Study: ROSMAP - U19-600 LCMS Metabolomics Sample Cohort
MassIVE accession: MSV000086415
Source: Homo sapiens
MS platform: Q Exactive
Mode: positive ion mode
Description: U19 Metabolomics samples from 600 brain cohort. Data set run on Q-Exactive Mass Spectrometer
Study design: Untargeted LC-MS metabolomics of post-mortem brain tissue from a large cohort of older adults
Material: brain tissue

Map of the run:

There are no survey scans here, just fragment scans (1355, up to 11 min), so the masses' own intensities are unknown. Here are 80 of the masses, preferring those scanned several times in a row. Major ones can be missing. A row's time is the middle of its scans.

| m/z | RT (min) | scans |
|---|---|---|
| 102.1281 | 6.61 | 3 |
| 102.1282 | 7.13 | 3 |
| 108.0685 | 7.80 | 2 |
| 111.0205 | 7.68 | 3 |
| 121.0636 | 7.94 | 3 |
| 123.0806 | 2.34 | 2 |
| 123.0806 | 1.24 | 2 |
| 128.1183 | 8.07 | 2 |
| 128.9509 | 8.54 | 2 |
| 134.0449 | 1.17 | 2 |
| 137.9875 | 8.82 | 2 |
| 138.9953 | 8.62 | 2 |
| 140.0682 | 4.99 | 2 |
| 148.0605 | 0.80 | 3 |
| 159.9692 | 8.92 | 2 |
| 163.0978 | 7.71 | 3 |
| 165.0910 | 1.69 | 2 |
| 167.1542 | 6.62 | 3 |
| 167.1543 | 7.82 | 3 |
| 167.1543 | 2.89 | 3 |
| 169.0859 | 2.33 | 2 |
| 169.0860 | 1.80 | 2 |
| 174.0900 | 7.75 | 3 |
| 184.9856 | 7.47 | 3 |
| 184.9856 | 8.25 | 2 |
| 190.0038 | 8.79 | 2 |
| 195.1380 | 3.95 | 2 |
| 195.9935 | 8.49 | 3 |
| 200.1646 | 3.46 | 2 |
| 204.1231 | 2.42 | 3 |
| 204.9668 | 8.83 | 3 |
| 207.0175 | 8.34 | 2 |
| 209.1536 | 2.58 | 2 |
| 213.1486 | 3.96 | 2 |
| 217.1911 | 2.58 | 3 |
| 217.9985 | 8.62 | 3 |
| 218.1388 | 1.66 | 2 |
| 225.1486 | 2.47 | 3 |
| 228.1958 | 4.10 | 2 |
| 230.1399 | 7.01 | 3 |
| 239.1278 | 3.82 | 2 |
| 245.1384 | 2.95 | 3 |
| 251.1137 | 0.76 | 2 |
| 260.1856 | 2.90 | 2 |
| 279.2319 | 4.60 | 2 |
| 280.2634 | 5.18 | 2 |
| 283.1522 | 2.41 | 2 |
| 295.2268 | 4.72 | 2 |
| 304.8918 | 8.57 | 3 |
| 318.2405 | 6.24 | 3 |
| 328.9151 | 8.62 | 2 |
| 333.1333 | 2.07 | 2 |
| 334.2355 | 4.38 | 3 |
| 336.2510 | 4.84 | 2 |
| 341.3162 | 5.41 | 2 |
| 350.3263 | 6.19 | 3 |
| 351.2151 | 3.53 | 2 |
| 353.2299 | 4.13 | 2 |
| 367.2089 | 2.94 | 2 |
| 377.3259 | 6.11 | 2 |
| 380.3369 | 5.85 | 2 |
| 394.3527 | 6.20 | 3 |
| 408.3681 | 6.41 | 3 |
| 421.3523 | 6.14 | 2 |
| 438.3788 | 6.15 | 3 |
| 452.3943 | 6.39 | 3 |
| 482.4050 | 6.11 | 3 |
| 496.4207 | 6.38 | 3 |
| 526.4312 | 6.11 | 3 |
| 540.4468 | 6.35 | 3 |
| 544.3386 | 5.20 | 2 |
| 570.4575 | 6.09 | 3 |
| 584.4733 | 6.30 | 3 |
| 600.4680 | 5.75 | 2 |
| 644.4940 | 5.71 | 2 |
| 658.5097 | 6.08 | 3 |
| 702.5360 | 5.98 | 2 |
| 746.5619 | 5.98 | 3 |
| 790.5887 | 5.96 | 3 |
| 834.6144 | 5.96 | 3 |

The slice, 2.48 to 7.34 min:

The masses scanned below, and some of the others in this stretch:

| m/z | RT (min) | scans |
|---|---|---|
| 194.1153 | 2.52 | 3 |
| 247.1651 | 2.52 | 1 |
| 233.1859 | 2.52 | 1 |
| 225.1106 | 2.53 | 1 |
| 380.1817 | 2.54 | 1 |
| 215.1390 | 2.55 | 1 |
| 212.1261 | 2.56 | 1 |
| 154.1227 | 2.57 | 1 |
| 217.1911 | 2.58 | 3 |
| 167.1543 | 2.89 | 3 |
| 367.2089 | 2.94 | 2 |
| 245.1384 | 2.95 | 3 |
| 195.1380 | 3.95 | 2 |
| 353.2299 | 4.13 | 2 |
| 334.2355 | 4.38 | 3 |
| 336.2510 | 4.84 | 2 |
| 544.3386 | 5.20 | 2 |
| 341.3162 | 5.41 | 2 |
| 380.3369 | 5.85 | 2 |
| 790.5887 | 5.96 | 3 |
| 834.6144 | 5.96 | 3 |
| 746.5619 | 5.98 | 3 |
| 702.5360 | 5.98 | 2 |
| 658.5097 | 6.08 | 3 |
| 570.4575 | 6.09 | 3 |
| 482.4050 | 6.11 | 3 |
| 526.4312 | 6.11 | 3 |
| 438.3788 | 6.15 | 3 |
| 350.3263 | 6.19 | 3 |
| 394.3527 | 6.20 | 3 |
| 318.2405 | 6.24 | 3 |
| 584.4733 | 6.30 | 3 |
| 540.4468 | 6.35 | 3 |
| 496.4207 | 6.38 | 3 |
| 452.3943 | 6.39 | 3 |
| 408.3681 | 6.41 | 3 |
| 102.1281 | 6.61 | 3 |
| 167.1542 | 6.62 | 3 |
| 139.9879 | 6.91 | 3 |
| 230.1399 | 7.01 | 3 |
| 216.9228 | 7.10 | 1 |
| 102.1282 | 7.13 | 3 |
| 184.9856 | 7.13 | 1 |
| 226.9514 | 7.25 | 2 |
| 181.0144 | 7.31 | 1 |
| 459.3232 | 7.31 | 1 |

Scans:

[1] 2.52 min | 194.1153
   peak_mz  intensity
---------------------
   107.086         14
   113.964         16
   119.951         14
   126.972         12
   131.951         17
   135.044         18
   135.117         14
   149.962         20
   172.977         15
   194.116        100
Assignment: Likely inorganic or metal-containing ion. A better scan would help confirm this. (p = 0.78)

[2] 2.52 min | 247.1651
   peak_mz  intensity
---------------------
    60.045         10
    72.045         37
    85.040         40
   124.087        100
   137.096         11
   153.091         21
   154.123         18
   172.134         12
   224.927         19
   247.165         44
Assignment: Best ion formula, uncertain: C11H23N2O4+. A better scan would help confirm this. (p = 0.86).
Peaks: 247.165 C11H23N2O4+ (precursor); 172.134 C9H18NO2+ (C2H5NO2 lost); 154.123 C9H16NO+ (C2H7NO3 lost); 153.091 C9H13O2+; 137.096 C9H13O+; 85.040 C3H5N2O+; 72.045 C3H6NO+; 60.045 C2H6NO+

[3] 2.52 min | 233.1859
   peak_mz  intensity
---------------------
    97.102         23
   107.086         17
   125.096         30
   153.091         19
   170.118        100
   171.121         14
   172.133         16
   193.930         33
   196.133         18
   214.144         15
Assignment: Best ion formula, uncertain: C11H25N2O3+. This ion alone may not settle the call. (p = 0.85).
Peaks: 172.133 C9H18NO2+ (C2H7NO lost); 170.118 C9H16NO2+; 125.096 C8H13O+; 107.086 C8H11+; 97.102 C7H13+

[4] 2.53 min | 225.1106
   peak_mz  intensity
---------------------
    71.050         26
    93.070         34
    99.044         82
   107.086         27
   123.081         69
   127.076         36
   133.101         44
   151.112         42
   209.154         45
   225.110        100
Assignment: Neutral losses: C2H2O3 to 151.112. Fragments with one fitting formula: 151.112 C10H15O+, 133.101 C10H13+, 127.076 C7H11O2+, 123.081 C8H11O+, 107.086 C8H11+, 99.044 C5H7O2+, 93.070 C7H9+. Formula: undetermined. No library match.

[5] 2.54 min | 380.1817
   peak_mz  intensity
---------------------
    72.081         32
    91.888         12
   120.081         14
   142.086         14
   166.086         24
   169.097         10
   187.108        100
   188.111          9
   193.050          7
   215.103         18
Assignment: [M+H]+ of C18H25N3O6; a weak lead is Asp-Val-Phe, CC(C)C(NC(=O)C(N)CC(=O)O)C(=O)NC(Cc1ccccc1)C(=O)O or something close to it. (p = 0.65).
Peaks: 215.103 C9H15N2O4+; 193.050 C10H9O4+; 187.108 C8H15N2O3+; 169.097 C8H13N2O2+; 166.086 C9H12NO2+; 142.086 C7H12NO2+; 120.081 C8H10N+; 72.081 C4H10N+

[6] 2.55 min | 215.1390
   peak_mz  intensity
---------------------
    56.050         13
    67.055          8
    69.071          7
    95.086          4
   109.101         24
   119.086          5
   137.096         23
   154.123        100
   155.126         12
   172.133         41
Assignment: [M+H]+ of C10H18N2O3, probably Dethiobiotin, CC1NC(=O)NC1CCCCCC(=O)O. (p = 0.78).
Peaks: 172.133 C9H18NO2+ (HNCO lost); 154.123 C9H16NO+ (CH3NO2 lost); 137.096 C9H13O+ (CH6N2O2 lost); 119.086 C9H11+; 109.101 C8H13+; 95.086 C7H11+; 69.071 C5H9+; 67.055 C5H7+; 56.050 C3H6N+
Candidates for C10H18N2O3 [M+H]+, with the chance of each: Dethiobiotin, CC1NC(=O)NC1CCCCCC(=O)O: 0.78; none of these: 0.22

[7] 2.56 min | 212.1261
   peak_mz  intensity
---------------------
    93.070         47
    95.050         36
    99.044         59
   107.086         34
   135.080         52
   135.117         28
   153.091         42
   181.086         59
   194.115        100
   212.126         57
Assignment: Neutral losses: H2O to 194.115. Formula: undetermined. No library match.

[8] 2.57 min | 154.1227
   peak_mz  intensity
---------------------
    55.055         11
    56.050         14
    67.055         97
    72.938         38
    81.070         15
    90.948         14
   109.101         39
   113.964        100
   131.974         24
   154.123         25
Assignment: Composition C9H16NO+; not identified further. (p = 0.99).
Peaks: 154.123 C9H16NO+ (precursor); 109.101 C8H13+ (CH3NO lost); 81.070 C6H9+ (C3H7NO lost); 67.055 C5H7+ (C4H9NO lost); 56.050 C3H6N+ (C6H10O lost); 55.055 C4H7+ (C5H9NO lost)

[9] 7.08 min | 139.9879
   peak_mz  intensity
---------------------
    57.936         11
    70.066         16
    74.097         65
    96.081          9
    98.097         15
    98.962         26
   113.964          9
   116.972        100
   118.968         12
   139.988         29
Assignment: Likely inorganic or metal-containing ion. (p = 0.80)

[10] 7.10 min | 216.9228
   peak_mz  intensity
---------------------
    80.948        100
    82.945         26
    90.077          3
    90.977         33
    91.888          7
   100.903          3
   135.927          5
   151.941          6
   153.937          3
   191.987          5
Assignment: Probably not a sample metabolite as such: salt cluster ion, C2O2ClF3Na3+. (p = 0.97)

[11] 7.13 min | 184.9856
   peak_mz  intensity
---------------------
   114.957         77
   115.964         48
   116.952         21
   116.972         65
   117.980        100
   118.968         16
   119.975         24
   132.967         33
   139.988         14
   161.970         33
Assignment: Likely inorganic or metal-containing ion. A better scan would help confirm this. (p = 0.78)

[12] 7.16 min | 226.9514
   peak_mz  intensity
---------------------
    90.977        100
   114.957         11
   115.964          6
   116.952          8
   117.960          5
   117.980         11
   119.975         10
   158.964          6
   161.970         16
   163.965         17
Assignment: Likely salt cluster ion. (p = 0.80)

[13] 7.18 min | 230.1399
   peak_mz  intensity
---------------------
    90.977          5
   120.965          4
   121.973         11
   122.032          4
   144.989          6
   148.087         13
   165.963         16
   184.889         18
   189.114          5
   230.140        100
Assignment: Composition C12H16N5+; not identified further. A better scan would help confirm this.

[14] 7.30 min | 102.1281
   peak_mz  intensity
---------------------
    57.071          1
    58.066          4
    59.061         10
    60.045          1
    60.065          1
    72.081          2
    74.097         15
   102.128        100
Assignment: Tentatively Triethylamine, CCN(CC)CC (C6H15N, [M+H]+). (p = 0.58).
Peaks: 102.128 C6H16N+ (precursor); 74.097 C4H12N+ (C2H4 lost); 72.081 C4H10N+ (C2H6 lost); 58.066 C3H8N+ (C3H8 lost); 57.071 C4H9+ (C2H7N lost)
Candidates for C6H15N [M+H]+, with the chance of each: Triethylamine, CCN(CC)CC: 0.58; N,N-dimethylbutylamine, CCCCN(C)C: 0.04; hexylamine, CCCCCCN: 0.03; none of these: 0.35

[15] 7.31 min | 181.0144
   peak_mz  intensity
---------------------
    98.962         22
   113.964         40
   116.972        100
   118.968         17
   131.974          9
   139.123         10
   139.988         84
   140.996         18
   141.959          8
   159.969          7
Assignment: Likely inorganic or metal-containing ion. (p = 0.80)

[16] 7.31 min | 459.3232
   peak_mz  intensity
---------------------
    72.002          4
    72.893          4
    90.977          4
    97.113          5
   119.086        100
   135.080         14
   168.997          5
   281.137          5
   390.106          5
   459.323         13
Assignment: Best ion formula, uncertain: C30H44NaO2+. This ion alone may not settle the call. (p = 0.69).
Peaks: 459.323 C30H44NaO2+ (precursor); 135.080 C9H11O+; 119.086 C9H11+

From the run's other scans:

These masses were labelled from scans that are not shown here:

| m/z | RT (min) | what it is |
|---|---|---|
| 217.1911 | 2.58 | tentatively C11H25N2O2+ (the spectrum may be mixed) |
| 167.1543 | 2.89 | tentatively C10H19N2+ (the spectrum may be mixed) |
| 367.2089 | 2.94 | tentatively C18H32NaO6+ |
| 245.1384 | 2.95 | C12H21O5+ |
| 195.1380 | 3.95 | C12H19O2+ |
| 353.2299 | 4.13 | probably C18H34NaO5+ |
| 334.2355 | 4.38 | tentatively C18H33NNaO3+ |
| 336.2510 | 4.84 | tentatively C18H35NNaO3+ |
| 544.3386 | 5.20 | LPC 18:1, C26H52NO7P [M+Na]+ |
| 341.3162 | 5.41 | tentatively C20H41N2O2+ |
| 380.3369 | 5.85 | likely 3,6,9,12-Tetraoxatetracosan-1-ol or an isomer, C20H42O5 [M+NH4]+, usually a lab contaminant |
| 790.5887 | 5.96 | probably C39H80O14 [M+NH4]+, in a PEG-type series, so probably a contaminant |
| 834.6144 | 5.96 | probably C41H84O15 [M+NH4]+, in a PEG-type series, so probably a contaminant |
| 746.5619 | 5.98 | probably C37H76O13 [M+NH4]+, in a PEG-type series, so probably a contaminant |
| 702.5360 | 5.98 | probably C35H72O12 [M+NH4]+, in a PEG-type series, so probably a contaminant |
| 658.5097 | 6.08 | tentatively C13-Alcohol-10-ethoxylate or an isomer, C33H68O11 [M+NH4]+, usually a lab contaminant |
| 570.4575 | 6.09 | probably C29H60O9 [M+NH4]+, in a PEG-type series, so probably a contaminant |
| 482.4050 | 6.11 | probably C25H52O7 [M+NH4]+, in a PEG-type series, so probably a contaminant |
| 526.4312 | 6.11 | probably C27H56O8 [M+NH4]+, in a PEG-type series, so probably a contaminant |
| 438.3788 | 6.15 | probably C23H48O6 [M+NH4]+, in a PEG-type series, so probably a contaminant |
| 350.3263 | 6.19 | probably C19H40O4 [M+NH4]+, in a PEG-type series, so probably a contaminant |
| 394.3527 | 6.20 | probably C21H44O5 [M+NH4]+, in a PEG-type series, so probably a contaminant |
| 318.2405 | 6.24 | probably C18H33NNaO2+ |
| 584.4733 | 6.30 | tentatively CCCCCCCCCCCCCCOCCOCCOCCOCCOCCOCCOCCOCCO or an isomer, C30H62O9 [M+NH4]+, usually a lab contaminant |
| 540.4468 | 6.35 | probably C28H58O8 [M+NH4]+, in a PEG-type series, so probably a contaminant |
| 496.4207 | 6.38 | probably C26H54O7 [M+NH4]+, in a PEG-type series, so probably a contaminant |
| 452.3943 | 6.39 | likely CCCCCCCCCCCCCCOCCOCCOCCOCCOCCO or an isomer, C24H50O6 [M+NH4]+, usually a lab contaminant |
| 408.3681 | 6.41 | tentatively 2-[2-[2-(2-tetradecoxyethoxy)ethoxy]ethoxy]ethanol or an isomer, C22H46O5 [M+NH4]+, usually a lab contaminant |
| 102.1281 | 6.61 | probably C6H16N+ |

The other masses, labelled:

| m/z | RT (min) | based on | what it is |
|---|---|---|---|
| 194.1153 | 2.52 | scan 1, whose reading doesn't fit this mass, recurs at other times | not assigned (perhaps background, or a peak's tail) |
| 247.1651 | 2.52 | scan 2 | tentatively C11H23N2O4+ |
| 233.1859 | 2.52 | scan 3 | tentatively C11H25N2O3+ |
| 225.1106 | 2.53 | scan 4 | not assigned |
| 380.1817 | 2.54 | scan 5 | tentatively Asp-Val-Phe or an isomer, C18H25N3O6 [M+H]+ |
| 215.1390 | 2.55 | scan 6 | likely Dethiobiotin, C10H18N2O3 [M+H]+ |
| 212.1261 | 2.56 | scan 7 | not assigned |
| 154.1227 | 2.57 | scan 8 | C9H16NO+ |
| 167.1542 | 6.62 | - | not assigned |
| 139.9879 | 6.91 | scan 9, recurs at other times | probably an inorganic or metal-containing ion (perhaps background, or a peak's tail) |
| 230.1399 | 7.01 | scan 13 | probably C12H16N5+ |
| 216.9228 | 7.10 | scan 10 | probably a salt cluster ion |
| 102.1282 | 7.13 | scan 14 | tentatively Triethylamine, C6H15N [M+H]+, usually a lab contaminant |
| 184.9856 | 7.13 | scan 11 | probably an inorganic or metal-containing ion |
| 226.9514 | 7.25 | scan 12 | probably a salt cluster ion |
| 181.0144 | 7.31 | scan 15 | probably an inorganic or metal-containing ion |
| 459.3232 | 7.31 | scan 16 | tentatively C30H44NaO2+ |